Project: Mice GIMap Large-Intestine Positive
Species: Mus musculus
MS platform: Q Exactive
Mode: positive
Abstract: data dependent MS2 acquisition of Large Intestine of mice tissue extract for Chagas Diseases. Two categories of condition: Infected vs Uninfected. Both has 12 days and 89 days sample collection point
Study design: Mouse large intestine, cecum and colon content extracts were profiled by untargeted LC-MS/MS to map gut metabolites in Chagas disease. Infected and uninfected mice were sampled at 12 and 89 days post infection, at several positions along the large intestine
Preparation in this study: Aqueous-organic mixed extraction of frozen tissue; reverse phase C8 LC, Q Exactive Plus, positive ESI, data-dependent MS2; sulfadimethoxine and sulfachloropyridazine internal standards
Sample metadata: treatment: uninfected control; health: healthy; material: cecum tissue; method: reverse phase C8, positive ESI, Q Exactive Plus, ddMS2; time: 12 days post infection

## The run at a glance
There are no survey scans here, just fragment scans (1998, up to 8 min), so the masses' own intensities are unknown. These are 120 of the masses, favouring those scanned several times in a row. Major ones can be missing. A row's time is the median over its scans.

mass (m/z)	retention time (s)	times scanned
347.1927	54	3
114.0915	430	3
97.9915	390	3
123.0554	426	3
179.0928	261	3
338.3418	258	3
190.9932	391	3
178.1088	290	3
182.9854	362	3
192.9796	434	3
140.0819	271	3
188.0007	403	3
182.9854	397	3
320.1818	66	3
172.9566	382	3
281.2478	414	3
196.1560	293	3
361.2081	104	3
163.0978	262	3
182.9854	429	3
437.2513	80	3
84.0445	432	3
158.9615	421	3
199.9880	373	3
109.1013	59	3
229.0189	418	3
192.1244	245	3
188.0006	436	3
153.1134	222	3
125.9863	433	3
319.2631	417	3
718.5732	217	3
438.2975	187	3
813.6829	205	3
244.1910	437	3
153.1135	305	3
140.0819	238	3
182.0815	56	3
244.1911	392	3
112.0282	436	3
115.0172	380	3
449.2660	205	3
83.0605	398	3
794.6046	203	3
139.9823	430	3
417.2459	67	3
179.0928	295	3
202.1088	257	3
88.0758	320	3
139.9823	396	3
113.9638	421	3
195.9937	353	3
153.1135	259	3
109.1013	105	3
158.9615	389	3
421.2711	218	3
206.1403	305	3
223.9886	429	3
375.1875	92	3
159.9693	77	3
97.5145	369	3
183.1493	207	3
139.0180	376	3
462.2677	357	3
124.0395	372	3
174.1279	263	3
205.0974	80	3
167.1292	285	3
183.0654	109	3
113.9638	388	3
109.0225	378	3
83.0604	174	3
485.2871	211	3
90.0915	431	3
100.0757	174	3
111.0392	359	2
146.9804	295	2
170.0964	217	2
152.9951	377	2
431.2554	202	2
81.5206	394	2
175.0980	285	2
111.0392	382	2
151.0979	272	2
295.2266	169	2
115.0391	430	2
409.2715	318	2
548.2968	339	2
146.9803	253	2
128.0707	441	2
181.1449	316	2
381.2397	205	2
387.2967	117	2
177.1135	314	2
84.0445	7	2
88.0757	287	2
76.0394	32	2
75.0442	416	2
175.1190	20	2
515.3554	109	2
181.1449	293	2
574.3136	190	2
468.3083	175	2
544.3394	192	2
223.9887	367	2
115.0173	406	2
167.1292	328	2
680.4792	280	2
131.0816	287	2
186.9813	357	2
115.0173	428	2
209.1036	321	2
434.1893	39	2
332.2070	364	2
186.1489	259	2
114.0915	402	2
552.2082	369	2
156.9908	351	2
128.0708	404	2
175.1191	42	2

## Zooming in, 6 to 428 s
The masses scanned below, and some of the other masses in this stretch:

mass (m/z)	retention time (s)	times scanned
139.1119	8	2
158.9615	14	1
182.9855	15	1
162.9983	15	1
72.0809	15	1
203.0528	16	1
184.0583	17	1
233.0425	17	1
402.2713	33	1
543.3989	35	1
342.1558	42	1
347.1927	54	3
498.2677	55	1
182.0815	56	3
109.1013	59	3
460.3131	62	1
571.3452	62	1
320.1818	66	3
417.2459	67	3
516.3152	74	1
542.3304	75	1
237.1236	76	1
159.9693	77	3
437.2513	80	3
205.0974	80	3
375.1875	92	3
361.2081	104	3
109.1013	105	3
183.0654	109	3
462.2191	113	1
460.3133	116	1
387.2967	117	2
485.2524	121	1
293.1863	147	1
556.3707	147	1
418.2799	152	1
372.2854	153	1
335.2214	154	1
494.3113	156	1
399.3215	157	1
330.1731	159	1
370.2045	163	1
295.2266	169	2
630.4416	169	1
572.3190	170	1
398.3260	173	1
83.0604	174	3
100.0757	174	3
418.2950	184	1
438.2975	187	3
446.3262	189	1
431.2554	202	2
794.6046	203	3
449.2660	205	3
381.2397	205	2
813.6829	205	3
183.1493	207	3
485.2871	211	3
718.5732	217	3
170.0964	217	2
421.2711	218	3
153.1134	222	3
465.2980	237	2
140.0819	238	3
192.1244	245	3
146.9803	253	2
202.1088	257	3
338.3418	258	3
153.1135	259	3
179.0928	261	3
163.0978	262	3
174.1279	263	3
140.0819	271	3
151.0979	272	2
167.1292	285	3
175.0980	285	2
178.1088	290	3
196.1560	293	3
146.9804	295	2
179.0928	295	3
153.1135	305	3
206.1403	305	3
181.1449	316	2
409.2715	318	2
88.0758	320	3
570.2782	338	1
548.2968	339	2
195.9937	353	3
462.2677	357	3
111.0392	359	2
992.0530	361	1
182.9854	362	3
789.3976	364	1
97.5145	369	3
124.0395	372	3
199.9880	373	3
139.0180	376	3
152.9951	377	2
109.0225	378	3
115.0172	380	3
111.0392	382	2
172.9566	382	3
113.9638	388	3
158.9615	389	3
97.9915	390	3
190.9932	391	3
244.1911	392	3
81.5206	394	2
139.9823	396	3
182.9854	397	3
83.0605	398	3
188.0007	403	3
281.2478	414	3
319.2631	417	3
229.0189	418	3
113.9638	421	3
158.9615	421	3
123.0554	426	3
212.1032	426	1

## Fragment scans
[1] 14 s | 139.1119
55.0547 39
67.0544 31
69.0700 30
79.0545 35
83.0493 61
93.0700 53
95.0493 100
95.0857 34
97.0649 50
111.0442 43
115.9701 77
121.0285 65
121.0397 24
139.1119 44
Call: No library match. No formula scored well. Mass differences fit C3H6 to 97.0649, C2H6O to 93.0700, C4H8 to 83.0493. Small ions: 97.0649 C6H9O+, 95.0857 C7H11+, 95.0493 C6H7O+, 93.0700 C7H9+, 83.0493 C5H7O+, 79.0545 C6H7+, 69.0700 C5H9+, 67.0544 C5H7+, 55.0547 C4H7+.

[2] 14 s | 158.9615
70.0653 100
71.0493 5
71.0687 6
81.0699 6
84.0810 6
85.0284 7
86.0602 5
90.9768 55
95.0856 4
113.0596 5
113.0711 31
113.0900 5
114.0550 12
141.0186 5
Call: Likely salt cluster ion. A better scan would help confirm this.

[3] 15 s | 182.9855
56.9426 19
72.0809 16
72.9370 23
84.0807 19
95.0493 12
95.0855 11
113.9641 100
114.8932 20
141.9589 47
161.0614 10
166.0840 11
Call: Likely iron adduct ion: FeC5H7N2O2+. A better scan would help confirm this.

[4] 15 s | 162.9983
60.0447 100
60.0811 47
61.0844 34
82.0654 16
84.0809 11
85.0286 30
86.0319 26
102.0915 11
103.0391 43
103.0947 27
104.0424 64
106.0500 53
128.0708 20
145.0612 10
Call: Likely inorganic or metal-containing ion. A better scan would help confirm this.

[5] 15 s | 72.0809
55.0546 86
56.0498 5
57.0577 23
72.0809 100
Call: Ion formula C4H10N+; adduct and structure open. May be an in-source fragment.
Peaks: 72.0809 = C4H10N+ (precursor); 56.0498 = C3H6N+ (CH4 lost); 55.0546 = C4H7+ (NH3 lost)

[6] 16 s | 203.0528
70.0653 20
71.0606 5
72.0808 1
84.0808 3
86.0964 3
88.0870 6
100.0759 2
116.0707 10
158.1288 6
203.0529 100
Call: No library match. No formula scored well. Small ions: 71.0606 C3H7N2+.

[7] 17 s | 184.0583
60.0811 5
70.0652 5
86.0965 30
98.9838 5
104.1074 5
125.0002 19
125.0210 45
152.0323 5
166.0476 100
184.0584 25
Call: Tentative composition C6H11NNaO4+.
Peaks: 184.0584 = C6H11NNaO4+ (precursor); 166.0476 = C6H9NNaO3+ (H2O lost); 152.0323 = C5H7NNaO3+ (CH4O lost); 125.0210 = C4H6NaO3+ (C2H5NO lost); 70.0652 = C4H8N+ (C2H3NaO4 lost); 60.0811 = C3H10N+ (C3HNaO4 lost)
Ranked candidates for C6H11NO4 [M+Na]+: Glutamic acid gamma methyl ester, COC(=O)CCC(N)C(=O)O (34%); none of these (66%)

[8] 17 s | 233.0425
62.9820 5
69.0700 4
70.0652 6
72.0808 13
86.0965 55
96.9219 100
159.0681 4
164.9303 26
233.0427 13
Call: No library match. No formula scored well. Small ions: 72.0808 C4H10N+, 70.0652 C4H8N+.

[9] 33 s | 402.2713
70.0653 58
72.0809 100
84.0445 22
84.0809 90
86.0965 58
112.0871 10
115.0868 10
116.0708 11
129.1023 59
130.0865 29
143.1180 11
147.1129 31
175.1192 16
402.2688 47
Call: Ion C18H36N5O5+, likely [M+H]+ of C18H35N5O5; structure open.
Peaks: 402.2688 = C18H36N5O5+ (precursor); 175.1192 = C6H15N4O2+; 147.1129 = C6H15N2O2+; 143.1180 = C7H15N2O+; 130.0865 = C6H12NO2+; 129.1023 = C6H13N2O+; 116.0708 = C5H10NO2+; 115.0868 = C5H11N2O+; 112.0871 = C5H10N3+; 86.0965 = C5H12N+; 84.0809 = C5H10N+; 84.0445 = C4H6NO+; 72.0809 = C4H10N+; 70.0653 = C4H8N+

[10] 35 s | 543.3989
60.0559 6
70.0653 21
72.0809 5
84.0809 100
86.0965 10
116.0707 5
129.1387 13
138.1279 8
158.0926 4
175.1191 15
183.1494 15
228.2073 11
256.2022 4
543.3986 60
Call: Ion formula C25H51N8O5+; adduct and structure open.
Peaks: 543.3986 = C25H51N8O5+ (precursor); 256.2022 = C13H26N3O2+; 228.2073 = C12H26N3O+; 183.1494 = C10H19N2O+; 175.1191 = C6H15N4O2+; 158.0926 = C6H12N3O2+; 138.1279 = C9H16N+; 129.1387 = C7H17N2+; 116.0707 = C5H10NO2+; 86.0965 = C5H12N+; 84.0809 = C5H10N+; 72.0809 = C4H10N+; 70.0653 = C4H8N+

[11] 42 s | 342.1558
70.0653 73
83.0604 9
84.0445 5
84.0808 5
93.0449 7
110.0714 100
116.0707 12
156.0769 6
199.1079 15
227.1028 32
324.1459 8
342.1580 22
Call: Ion formula C17H20N5O3+; adduct and structure open. Likely class: Carboxylic acids and derivatives.
Peaks: 342.1580 = C17H20N5O3+ (precursor); 324.1459 = C17H18N5O2+ (H2O lost); 199.1079 = C9H15N2O3+ (C8H5N3 lost); 156.0769 = C6H10N3O2+ (C11H10N2O lost); 116.0707 = C5H10NO2+; 110.0714 = C5H8N3+; 93.0449 = C5H5N2+; 84.0808 = C5H10N+; 84.0445 = C4H6NO+; 83.0604 = C4H7N2+; 70.0653 = C4H8N+

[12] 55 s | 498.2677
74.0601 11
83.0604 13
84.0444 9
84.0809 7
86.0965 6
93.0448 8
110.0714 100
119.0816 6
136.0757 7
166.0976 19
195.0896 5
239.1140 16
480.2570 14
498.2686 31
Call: Ion C21H36N7O7+, likely [M+H]+ of C21H35N7O7; structure open.
Peaks: 498.2686 = C21H36N7O7+ (precursor); 480.2570 = C21H34N7O6+ (H2O lost); 166.0976 = C8H12N3O+; 136.0757 = C8H10NO+; 119.0816 = C4H11N2O2+; 110.0714 = C5H8N3+; 93.0448 = C5H5N2+; 86.0965 = C5H12N+; 84.0809 = C5H10N+; 84.0444 = C4H6NO+; 83.0604 = C4H7N2+; 74.0601 = C3H8NO+
Ranked candidates for C21H35N7O7 [M+H]+: CC(C)CC(NC(=O)C(CCC(N)=O)NC(=O)C(NC(=O)C(N)Cc1cnc[nH]1)C(C)O)C(=O)O (in silico) (9%); CCC(C)C(NC(=O)C(CCC(N)=O)NC(=O)C(NC(=O)C(N)Cc1cnc[nH]1)C(C)O)C(=O)O (in silico) (7%); none of these (84%)

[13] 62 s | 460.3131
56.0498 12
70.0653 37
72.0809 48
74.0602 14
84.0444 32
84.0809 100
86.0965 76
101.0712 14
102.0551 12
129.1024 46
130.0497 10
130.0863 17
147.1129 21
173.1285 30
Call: Ion C21H42N5O6+, likely [M+H]+ of C21H41N5O6; structure open. Likely class: Polypeptides.
Peaks: 173.1285 = C8H17N2O2+; 147.1129 = C6H15N2O2+; 130.0863 = C6H12NO2+; 130.0497 = C5H8NO3+; 129.1024 = C6H13N2O+; 102.0551 = C4H8NO2+; 101.0712 = C4H9N2O+; 86.0965 = C5H12N+; 84.0809 = C5H10N+; 84.0444 = C4H6NO+; 74.0602 = C3H8NO+; 72.0809 = C4H10N+; 70.0653 = C4H8N+; 56.0498 = C3H6N+

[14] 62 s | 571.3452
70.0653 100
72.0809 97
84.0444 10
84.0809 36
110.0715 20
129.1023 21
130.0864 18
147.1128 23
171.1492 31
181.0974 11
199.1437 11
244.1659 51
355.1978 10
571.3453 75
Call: Ion C26H47N6O8+, likely [M+H]+ of C26H46N6O8; structure open.
Peaks: 571.3453 = C26H47N6O8+ (precursor); 355.1978 = C16H27N4O5+; 244.1659 = C11H22N3O3+; 199.1437 = C10H19N2O2+; 181.0974 = C9H13N2O2+; 171.1492 = C9H19N2O+; 147.1128 = C6H15N2O2+; 130.0864 = C6H12NO2+; 129.1023 = C6H13N2O+; 110.0715 = C5H8N3+; 84.0809 = C5H10N+; 84.0444 = C4H6NO+; 72.0809 = C4H10N+; 70.0653 = C4H8N+
Ranked candidates for C26H46N6O8 [M+H]+: CC(C)C(N)C(=O)NC(C(=O)NC(CCC(=O)O)C(=O)N1CCCC1C(=O)NC(CCCCN)C(=O)O)C(C)C (in silico) (20%); none of these (80%)

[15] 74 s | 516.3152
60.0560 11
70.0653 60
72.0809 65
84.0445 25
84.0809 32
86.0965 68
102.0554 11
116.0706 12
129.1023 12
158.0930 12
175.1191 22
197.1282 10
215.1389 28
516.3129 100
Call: Ion C22H42N7O7+, likely [M+H]+ of C22H41N7O7; structure open.
Peaks: 516.3129 = C22H42N7O7+ (precursor); 215.1389 = C10H19N2O3+; 197.1282 = C10H17N2O2+; 175.1191 = C6H15N4O2+; 158.0930 = C6H12N3O2+; 129.1023 = C6H13N2O+; 116.0706 = C5H10NO2+; 102.0554 = C4H8NO2+; 86.0965 = C5H12N+; 84.0809 = C5H10N+; 84.0445 = C4H6NO+; 72.0809 = C4H10N+; 70.0653 = C4H8N+
Ranked candidates for C22H41N7O7 [M+H]+: CCC(C)C(NC(=O)C(N)CCC(=O)O)C(=O)NC(C(=O)NC(CCCNC(=N)N)C(=O)O)C(C)C (in silico) (9%); CC(C)CC(NC(=O)C(N)CCC(=O)O)C(=O)NC(C(=O)NC(CCCNC(=N)N)C(=O)O)C(C)C (in silico) (3%); none of these (88%)

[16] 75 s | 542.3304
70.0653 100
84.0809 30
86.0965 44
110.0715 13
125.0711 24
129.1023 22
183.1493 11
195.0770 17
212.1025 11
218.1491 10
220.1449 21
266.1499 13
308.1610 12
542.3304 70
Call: Ion C24H44N7O7+, likely [M+H]+ of C24H43N7O7; structure open.
Peaks: 542.3304 = C24H44N7O7+ (precursor); 308.1610 = C15H22N3O4+; 266.1499 = C13H20N3O3+; 220.1449 = C12H18N3O+; 212.1025 = C9H14N3O3+; 195.0770 = C9H11N2O3+; 183.1493 = C10H19N2O+; 129.1023 = C6H13N2O+; 125.0711 = C6H9N2O+; 110.0715 = C5H8N3+; 86.0965 = C5H12N+; 84.0809 = C5H10N+; 70.0653 = C4H8N+
Ranked candidates for C24H43N7O7 [M+H]+: CC(C)CC(NC(=O)C1CCCN1C(=O)C(N)CC(N)=O)C(=O)NC(C)C(=O)NC(CCCCN)C(=O)O (in silico) (15%); none of these (85%)

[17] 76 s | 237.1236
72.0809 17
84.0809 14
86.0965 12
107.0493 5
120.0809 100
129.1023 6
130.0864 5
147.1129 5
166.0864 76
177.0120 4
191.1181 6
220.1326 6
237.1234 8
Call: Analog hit: Glycyl-L-phenylalanine | NCC(=O)NC(Cc1ccccc1)C(=O)O | [M+H]+ | delta +14.0157 | +CH2. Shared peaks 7, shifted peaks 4. So [M+H]+ of C12H16N2O3. The scaffold is a hypothesis.
Peaks: 237.1234 = C12H17N2O3+ (precursor); 191.1181 = C11H15N2O+ (CH2O2 lost); 166.0864 = C9H12NO2+ (C3H5NO lost); 129.1023 = C6H13N2O+ (C6H4O2 lost); 120.0809 = C8H10N+ (C4H7NO3 lost); 107.0493 = C7H7O+ (C5H10N2O2 lost); 86.0965 = C5H12N+ (C7H5NO3 lost); 84.0809 = C5H10N+ (C7H7NO3 lost); 72.0809 = C4H10N+ (C8H7NO3 lost)

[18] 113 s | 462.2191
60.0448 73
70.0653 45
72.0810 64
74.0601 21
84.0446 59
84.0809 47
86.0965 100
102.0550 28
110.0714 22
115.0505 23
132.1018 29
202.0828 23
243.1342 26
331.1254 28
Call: Ion C18H32N5O9+, likely [M+H]+ of C18H31N5O9; structure open.
Peaks: 331.1254 = C12H19N4O7+ (C6H13NO2 lost); 243.1342 = C11H19N2O4+; 202.0828 = C7H12N3O4+; 132.1018 = C6H14NO2+; 115.0505 = C4H7N2O2+; 110.0714 = C5H8N3+; 102.0550 = C4H8NO2+; 86.0965 = C5H12N+; 84.0809 = C5H10N+; 84.0446 = C4H6NO+; 74.0601 = C3H8NO+; 72.0810 = C4H10N+; 70.0653 = C4H8N+; 60.0448 = C2H6NO+

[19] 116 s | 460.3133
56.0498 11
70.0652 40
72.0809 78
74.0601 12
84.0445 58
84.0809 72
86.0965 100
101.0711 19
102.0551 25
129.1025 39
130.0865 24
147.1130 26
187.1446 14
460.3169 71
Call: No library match. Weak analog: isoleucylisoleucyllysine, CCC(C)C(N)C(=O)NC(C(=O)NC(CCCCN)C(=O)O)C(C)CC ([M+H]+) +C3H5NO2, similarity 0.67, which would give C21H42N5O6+. Candidate ion formulas, none certain: C21H42N5O6+ 0.48. Small ions: 147.1130 C6H15N2O2+, 130.0865 C6H12NO2+, 129.1025 C6H13N2O+, 102.0551 C4H8NO2+, 101.0711 C4H9N2O+, 86.0965 C5H12N+, 84.0809 C5H10N+, 84.0445 C4H6NO+, 74.0601 C3H8NO+, 72.0809 C4H10N+, 70.0652 C4H8N+, 56.0498 C3H6N+.

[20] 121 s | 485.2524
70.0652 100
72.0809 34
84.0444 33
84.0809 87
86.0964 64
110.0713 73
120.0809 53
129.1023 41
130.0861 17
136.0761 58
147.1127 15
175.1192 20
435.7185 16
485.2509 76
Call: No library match. No formula scored well. Small ions: 147.1127 C6H15N2O2+, 136.0761 C8H10NO+, 129.1023 C6H13N2O+, 120.0809 C8H10N+, 110.0713 C5H8N3+, 86.0964 C5H12N+, 84.0809 C5H10N+, 84.0444 C4H6NO+, 72.0809 C4H10N+, 70.0652 C4H8N+.

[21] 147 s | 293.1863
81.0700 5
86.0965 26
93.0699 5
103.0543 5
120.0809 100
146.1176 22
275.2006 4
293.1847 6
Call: Ion C16H25N2O3+, likely [M+H]+ of C16H24N2O3; structure open.
Peaks: 293.1847 = C16H25N2O3+ (precursor); 146.1176 = C7H16NO2+ (C9H9NO lost); 120.0809 = C8H10N+ (C8H15NO3 lost); 103.0543 = C8H7+ (C8H18N2O3 lost); 93.0699 = C7H9+; 86.0965 = C5H12N+; 81.0700 = C6H9+
Ranked candidates for C16H24N2O3 [M+H]+: COC(=O)C(CC(C)C)NC(=O)C(N)Cc1ccccc1 (46%); COC(=O)C(Cc1ccccc1)NC(=O)C(N)CC(C)C (7%); CCC(C)C(NC(=O)C(N)Cc1ccccc1)C(=O)OC (in silico) (3%); none of these (44%)

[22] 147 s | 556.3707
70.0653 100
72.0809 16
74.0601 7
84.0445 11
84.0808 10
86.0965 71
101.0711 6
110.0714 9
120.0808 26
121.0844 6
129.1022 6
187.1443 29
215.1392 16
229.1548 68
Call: Ion C27H50N5O7+, likely [M+H]+ of C27H49N5O7; structure open. Likely class: Polypeptides.
Peaks: 229.1548 = C11H21N2O3+; 215.1392 = C10H19N2O3+; 187.1443 = C9H19N2O2+; 129.1022 = C6H13N2O+; 120.0808 = C8H10N+; 110.0714 = C5H8N3+; 101.0711 = C4H9N2O+; 86.0965 = C5H12N+; 84.0808 = C5H10N+; 84.0445 = C4H6NO+; 74.0601 = C3H8NO+; 72.0809 = C4H10N+; 70.0653 = C4H8N+

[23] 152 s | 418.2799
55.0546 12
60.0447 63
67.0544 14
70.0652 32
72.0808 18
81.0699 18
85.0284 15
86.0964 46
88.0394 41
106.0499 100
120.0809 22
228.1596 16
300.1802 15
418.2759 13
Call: Ion formula C21H40NO7+; adduct and structure open. Another ion of the same compound would help confirm this.
Peaks: 418.2759 = C21H40NO7+ (precursor); 300.1802 = C15H26NO5+ (C6H14O2 lost); 228.1596 = C12H22NO3+ (C9H18O4 lost); 120.0809 = C8H10N+; 106.0499 = C3H8NO3+; 88.0394 = C3H6NO2+; 86.0964 = C5H12N+; 85.0284 = C4H5O2+; 81.0699 = C6H9+; 72.0808 = C4H10N+; 70.0652 = C4H8N+; 67.0544 = C5H7+; 60.0447 = C2H6NO+; 55.0546 = C4H7+

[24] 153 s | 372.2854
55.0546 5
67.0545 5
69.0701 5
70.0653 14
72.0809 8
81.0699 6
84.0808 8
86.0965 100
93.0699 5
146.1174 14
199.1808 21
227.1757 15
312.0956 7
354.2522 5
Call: Ion C19H38N3O4+, likely [M+H]+ of C19H37N3O4; structure open.
Peaks: 227.1757 = C12H23N2O2+ (C7H15NO2 lost); 199.1808 = C11H23N2O+ (C8H15NO3 lost); 146.1174 = C7H16NO2+; 93.0699 = C7H9+; 86.0965 = C5H12N+; 84.0808 = C5H10N+; 81.0699 = C6H9+; 72.0809 = C4H10N+; 70.0653 = C4H8N+; 69.0701 = C5H9+; 67.0545 = C5H7+; 55.0546 = C4H7+

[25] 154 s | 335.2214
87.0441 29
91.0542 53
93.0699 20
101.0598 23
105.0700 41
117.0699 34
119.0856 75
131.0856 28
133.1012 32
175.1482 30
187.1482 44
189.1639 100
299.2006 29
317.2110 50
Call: Ion formula C20H31O4+; adduct and structure open.
Peaks: 317.2110 = C20H29O3+ (H2O lost); 299.2006 = C20H27O2+ (2 H2O lost); 189.1639 = C14H21+ (C6H10O4 lost); 187.1482 = C14H19+ (C6H12O4 lost); 175.1482 = C13H19+ (C7H12O4 lost); 133.1012 = C10H13+; 131.0856 = C10H11+; 119.0856 = C9H11+; 117.0699 = C9H9+; 105.0700 = C8H9+; 101.0598 = C5H9O2+; 93.0699 = C7H9+; 91.0542 = C7H7+; 87.0441 = C4H7O2+

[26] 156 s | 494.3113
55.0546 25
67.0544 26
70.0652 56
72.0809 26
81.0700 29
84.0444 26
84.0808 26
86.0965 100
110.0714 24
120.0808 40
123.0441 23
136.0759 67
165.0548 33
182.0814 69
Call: Ion C27H44NO7+, likely [M+H]+ of C27H43NO7; structure open.
Peaks: 182.0814 = C9H12NO3+; 165.0548 = C9H9O3+; 136.0759 = C8H10NO+; 123.0441 = C7H7O2+; 120.0808 = C8H10N+; 86.0965 = C5H12N+; 84.0808 = C5H10N+; 84.0444 = C4H6NO+; 81.0700 = C6H9+; 72.0809 = C4H10N+; 70.0652 = C4H8N+; 67.0544 = C5H7+; 55.0546 = C4H7+

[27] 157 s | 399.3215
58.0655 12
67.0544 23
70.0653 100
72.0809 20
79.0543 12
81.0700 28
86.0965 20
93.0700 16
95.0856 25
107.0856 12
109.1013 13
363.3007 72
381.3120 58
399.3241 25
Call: Ion C22H43N2O4+, likely [M+H]+ of C22H42N2O4; structure open.
Peaks: 399.3241 = C22H43N2O4+ (precursor); 381.3120 = C22H41N2O3+ (H2O lost); 363.3007 = C22H39N2O2+ (2 H2O lost); 109.1013 = C8H13+; 107.0856 = C8H11+; 95.0856 = C7H11+; 93.0700 = C7H9+; 86.0965 = C5H12N+; 81.0700 = C6H9+; 79.0543 = C6H7+; 72.0809 = C4H10N+; 70.0653 = C4H8N+; 67.0544 = C5H7+; 58.0655 = C3H8N+

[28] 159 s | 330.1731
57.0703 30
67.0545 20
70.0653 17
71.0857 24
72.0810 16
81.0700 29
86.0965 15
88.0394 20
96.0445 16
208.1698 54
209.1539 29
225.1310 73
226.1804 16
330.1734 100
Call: Ion formula C16H28NO4S+; adduct and structure open.
Peaks: 330.1734 = C16H28NO4S+ (precursor); 226.1804 = C13H24NO2+ (C3H4O2S lost); 225.1310 = C13H21OS+ (C3H7NO3 lost); 209.1539 = C13H21O2+ (C3H7NO2S lost); 208.1698 = C13H22NO+ (C3H6O3S lost); 96.0445 = C5H6NO+; 88.0394 = C3H6NO2+; 86.0965 = C5H12N+; 81.0700 = C6H9+; 72.0810 = C4H10N+; 71.0857 = C5H11+; 70.0653 = C4H8N+; 67.0545 = C5H7+; 57.0703 = C4H9+

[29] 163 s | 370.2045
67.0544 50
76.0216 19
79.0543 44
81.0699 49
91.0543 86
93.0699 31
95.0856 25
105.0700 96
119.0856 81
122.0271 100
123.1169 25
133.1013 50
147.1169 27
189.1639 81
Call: Ion C19H32NO4S+, likely [M+H]+ of C19H31NO4S; structure open.
Peaks: 189.1639 = C14H21+ (C5H11NO4S lost); 147.1169 = C11H15+; 133.1013 = C10H13+; 123.1169 = C9H15+; 122.0271 = C3H8NO2S+; 119.0856 = C9H11+; 105.0700 = C8H9+; 95.0856 = C7H11+; 93.0699 = C7H9+; 91.0543 = C7H7+; 81.0699 = C6H9+; 79.0543 = C6H7+; 76.0216 = C2H6NS+; 67.0544 = C5H7+
Ranked candidates for C19H31NO4S [M+H]+: CCCCCCCC=CC=CC=CC(CC(=O)O)SCC(N)C(=O)O (in silico) (14%); none of these (86%)

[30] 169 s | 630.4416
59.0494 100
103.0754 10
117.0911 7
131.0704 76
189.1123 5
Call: Tentative composition C30H64NO12+.
Peaks: 189.1123 = C9H17O4+; 131.0704 = C6H11O3+; 117.0911 = C6H13O2+; 103.0754 = C5H11O2+; 59.0494 = C3H7O+
Ranked candidates for C30H60O12 [M+NH4]+: CC(O)COC(C)COC(C)COC(C)COC(C)COC(C)COC(C)COC(C)COC(C)COC(C)C(=O)O (in silico) (7%); CC(O)COC(C)COC(C)COC(C)COC(C)COC(C)COC(C)COC(C)COC(C)COCCC(=O)O (4%); none of these (89%)

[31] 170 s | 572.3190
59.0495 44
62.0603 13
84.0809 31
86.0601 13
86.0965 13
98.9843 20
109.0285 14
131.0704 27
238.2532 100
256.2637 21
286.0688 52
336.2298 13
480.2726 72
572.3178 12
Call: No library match. Candidate ion formulas, none certain: C25H51NO11P+ 0.36. Small ions: 131.0704 C6H11O3+, 109.0285 C6H5O2+, 86.0965 C5H12N+, 86.0601 C4H8NO+, 84.0809 C5H10N+, 62.0603 C2H8NO+, 59.0495 C3H7O+.

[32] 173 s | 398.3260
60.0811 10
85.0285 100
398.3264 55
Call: Ion formula C23H44NO4+; adduct and structure open.
Peaks: 398.3264 = C23H44NO4+ (precursor); 85.0285 = C4H5O2+; 60.0811 = C3H10N+

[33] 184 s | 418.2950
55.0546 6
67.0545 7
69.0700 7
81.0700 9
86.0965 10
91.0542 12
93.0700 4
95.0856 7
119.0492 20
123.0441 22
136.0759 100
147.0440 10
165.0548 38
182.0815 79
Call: Ion C25H40NO4+, likely [M+H]+ of C25H39NO4; structure open. Likely class: Carboxylic acids and derivatives.
Peaks: 182.0815 = C9H12NO3+; 165.0548 = C9H9O3+; 147.0440 = C9H7O2+; 136.0759 = C8H10NO+; 123.0441 = C7H7O2+; 119.0492 = C8H7O+; 95.0856 = C7H11+; 93.0700 = C7H9+; 91.0542 = C7H7+; 86.0965 = C5H12N+; 81.0700 = C6H9+; 69.0700 = C5H9+; 67.0545 = C5H7+; 55.0546 = C4H7+

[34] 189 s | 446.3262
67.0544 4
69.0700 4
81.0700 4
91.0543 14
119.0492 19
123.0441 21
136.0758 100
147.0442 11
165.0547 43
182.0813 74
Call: Ion formula C27H44NO4+; adduct and structure open.
Peaks: 182.0813 = C9H12NO3+; 165.0547 = C9H9O3+; 147.0442 = C9H7O2+; 136.0758 = C8H10NO+; 123.0441 = C7H7O2+; 119.0492 = C8H7O+; 91.0543 = C7H7+; 81.0700 = C6H9+; 69.0700 = C5H9+; 67.0544 = C5H7+

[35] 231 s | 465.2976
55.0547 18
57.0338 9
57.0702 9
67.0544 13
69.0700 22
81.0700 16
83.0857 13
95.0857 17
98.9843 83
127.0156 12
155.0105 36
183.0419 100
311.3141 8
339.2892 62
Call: Ion C23H46O7P+, likely [M+H]+ of C23H45O7P; structure open.
Peaks: 339.2892 = C21H39O3+ (C2H7O4P lost); 183.0419 = C5H12O5P+; 155.0105 = C3H8O5P+; 127.0156 = C2H8O4P+; 98.9843 = H4O4P+; 95.0857 = C7H11+; 83.0857 = C6H11+; 81.0700 = C6H9+; 69.0700 = C5H9+; 67.0544 = C5H7+; 57.0702 = C4H9+; 57.0338 = C3H5O+; 55.0547 = C4H7+
Ranked candidates for C23H45O7P [M+H]+: CCCCCCCCC=CCCCCCCCC(=O)OCC(O)COP(=O)(O)OCC (47%); CCCCCCCCC=CCCCCCCCC(=O)OCC(O)COP(=O)(OC)OC (4%); none of these (49%)

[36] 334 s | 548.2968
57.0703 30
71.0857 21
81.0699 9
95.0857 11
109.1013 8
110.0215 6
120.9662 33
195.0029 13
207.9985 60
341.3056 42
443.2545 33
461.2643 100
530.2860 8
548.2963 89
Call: Lipid LPS 18:0 (C24H48NO9P, [M+Na]+); chains and positions are not fixed.
Peaks: 548.2963 = C24H48NNaO9P+ (precursor); 530.2860 = C24H46NNaO8P+ (H2O lost); 461.2643 = C21H43NaO7P+ (C3H5NO2 lost); 341.3056 = C21H41O3+; 207.9985 = C3H8NNaO6P+; 195.0029 = C3H9NaO6P+; 110.0215 = C3H5NNaO2+; 109.1013 = C8H13+; 95.0857 = C7H11+; 81.0699 = C6H9+; 71.0857 = C5H11+; 57.0703 = C4H9+

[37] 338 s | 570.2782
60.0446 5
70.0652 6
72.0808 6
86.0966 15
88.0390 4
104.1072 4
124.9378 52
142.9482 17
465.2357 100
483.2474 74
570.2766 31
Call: Appears at about the same time as scan 36, and the two masses fit one molecule, C24H48NO9P, as [M+Na]+ there and [M+2Na-H]+ here. From this scan alone: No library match. No formula scored well. Small ions: 86.0966 C5H12N+, 72.0808 C4H10N+, 70.0652 C4H8N+, 60.0446 C2H6NO+.

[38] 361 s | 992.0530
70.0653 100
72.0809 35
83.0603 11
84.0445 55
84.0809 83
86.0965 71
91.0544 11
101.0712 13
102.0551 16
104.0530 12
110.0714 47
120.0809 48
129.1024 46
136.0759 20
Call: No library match. No formula scored well. Small ions: 136.0759 C8H10NO+, 129.1024 C6H13N2O+, 120.0809 C8H10N+, 110.0714 C5H8N3+, 102.0551 C4H8NO2+, 101.0712 C4H9N2O+, 91.0544 C7H7+, 86.0965 C5H12N+, 84.0809 C5H10N+, 84.0445 C4H6NO+, 83.0603 C4H7N2+, 72.0809 C4H10N+, 70.0653 C4H8N+.

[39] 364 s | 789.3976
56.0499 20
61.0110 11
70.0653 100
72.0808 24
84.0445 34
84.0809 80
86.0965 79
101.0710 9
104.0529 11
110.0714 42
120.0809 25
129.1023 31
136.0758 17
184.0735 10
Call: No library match. No formula scored well. Small ions: 136.0758 C8H10NO+, 129.1023 C6H13N2O+, 120.0809 C8H10N+, 110.0714 C5H8N3+, 101.0710 C4H9N2O+, 86.0965 C5H12N+, 84.0809 C5H10N+, 84.0445 C4H6NO+, 72.0808 C4H10N+, 70.0653 C4H8N+, 56.0499 C3H6N+.

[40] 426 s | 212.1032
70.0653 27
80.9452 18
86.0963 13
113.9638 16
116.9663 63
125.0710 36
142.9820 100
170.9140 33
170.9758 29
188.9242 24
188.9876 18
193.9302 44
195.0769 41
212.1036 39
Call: Tentative composition C9H14N3O3+. This spectrum alone may not be enough to confirm it. Some main peaks are unassigned, so the spectrum may be mixed.

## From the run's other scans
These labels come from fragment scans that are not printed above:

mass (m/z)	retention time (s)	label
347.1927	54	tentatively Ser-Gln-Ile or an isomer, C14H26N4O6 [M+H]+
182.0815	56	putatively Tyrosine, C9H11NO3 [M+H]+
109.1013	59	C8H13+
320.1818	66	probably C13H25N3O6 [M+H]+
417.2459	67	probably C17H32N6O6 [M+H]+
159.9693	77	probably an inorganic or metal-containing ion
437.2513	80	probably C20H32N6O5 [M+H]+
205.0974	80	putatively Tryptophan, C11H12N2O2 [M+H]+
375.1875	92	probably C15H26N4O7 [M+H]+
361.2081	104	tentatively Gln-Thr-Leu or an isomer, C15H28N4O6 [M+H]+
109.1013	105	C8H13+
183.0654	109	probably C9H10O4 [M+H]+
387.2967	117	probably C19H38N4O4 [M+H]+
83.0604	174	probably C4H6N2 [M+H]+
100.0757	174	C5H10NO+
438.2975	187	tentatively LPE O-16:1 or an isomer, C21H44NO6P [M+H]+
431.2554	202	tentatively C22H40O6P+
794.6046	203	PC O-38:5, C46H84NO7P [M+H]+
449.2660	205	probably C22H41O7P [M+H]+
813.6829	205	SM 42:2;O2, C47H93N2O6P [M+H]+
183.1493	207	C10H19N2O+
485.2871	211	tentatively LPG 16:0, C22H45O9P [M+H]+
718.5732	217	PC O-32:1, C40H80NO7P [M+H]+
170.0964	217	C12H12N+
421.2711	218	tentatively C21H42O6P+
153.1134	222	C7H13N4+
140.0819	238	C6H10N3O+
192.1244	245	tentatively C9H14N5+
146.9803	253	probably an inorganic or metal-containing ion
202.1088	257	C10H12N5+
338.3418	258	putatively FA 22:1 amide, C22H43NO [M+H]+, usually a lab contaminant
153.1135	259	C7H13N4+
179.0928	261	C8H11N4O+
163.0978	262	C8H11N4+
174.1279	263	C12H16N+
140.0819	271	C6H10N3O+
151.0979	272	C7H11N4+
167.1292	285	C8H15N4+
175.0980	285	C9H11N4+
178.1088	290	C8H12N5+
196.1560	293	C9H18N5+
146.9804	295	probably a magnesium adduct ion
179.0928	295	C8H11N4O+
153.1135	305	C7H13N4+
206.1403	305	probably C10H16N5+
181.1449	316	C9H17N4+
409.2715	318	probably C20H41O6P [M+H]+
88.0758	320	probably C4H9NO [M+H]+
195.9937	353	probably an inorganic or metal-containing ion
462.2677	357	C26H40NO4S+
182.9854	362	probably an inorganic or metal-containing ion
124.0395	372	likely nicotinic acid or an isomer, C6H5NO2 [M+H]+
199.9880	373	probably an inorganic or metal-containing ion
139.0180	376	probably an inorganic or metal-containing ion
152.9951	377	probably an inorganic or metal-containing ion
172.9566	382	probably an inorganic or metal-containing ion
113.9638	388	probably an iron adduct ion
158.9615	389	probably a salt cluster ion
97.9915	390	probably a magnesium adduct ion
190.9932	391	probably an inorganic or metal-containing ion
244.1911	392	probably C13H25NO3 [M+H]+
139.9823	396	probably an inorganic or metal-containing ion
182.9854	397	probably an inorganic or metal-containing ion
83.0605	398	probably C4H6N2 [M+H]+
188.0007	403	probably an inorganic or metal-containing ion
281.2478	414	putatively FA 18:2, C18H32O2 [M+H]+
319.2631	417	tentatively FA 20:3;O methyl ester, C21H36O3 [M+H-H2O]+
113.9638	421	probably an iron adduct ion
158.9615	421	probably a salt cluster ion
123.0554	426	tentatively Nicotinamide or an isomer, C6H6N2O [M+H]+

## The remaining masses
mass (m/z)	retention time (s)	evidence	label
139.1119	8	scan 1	unlabelled
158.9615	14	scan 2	probably a salt cluster ion
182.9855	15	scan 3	probably an iron adduct ion
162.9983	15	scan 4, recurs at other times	probably an inorganic or metal-containing ion (perhaps background, or a peak's tail)
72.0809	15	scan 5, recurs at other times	C4H10N+ (perhaps background, or a peak's tail)
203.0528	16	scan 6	unlabelled
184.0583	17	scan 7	tentatively C6H11NNaO4+
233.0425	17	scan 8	unlabelled
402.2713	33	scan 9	probably C18H35N5O5 [M+H]+
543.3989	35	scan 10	C25H51N8O5+
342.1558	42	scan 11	C17H20N5O3+
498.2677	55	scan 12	probably C21H35N7O7 [M+H]+
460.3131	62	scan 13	probably C21H41N5O6 [M+H]+
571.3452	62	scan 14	probably C26H46N6O8 [M+H]+
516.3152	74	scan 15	probably C22H41N7O7 [M+H]+
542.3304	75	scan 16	probably C24H43N7O7 [M+H]+
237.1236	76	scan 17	probably C12H16N2O3 [M+H]+
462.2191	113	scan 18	probably C18H31N5O9 [M+H]+
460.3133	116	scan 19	unlabelled
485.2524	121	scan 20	unlabelled
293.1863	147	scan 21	probably C16H24N2O3 [M+H]+
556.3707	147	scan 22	probably C27H49N5O7 [M+H]+
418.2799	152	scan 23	probably C21H40NO7+
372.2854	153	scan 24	probably C19H37N3O4 [M+H]+
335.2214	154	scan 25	C20H31O4+
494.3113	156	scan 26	probably C27H43NO7 [M+H]+
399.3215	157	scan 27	probably C22H42N2O4 [M+H]+
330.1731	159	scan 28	C16H28NO4S+
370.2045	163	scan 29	probably C19H31NO4S [M+H]+
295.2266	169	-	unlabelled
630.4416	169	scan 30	tentatively C30H64NO12+
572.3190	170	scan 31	unlabelled
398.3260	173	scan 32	C23H44NO4+
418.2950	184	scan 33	probably C25H39NO4 [M+H]+
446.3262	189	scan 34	C27H44NO4+
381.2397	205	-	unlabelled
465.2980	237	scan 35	probably C23H45O7P [M+H]+
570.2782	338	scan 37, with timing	probably [M+2Na-H]+ of the molecule that gives 548.2968 (LPS 18:0)
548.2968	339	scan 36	LPS 18:0, C24H48NO9P [M+Na]+
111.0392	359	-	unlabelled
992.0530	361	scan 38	unlabelled
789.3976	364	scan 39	unlabelled
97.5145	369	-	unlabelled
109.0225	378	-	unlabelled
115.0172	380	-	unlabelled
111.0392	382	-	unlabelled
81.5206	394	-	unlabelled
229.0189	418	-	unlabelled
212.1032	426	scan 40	tentatively C9H14N3O3+ (the spectrum may be mixed)

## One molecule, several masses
- At 339 s, 2 masses probably come from one molecule, LPS 18:0 (C24H48NO9P): 548.2968 [M+Na]+ and 570.2782 [M+2Na-H]+.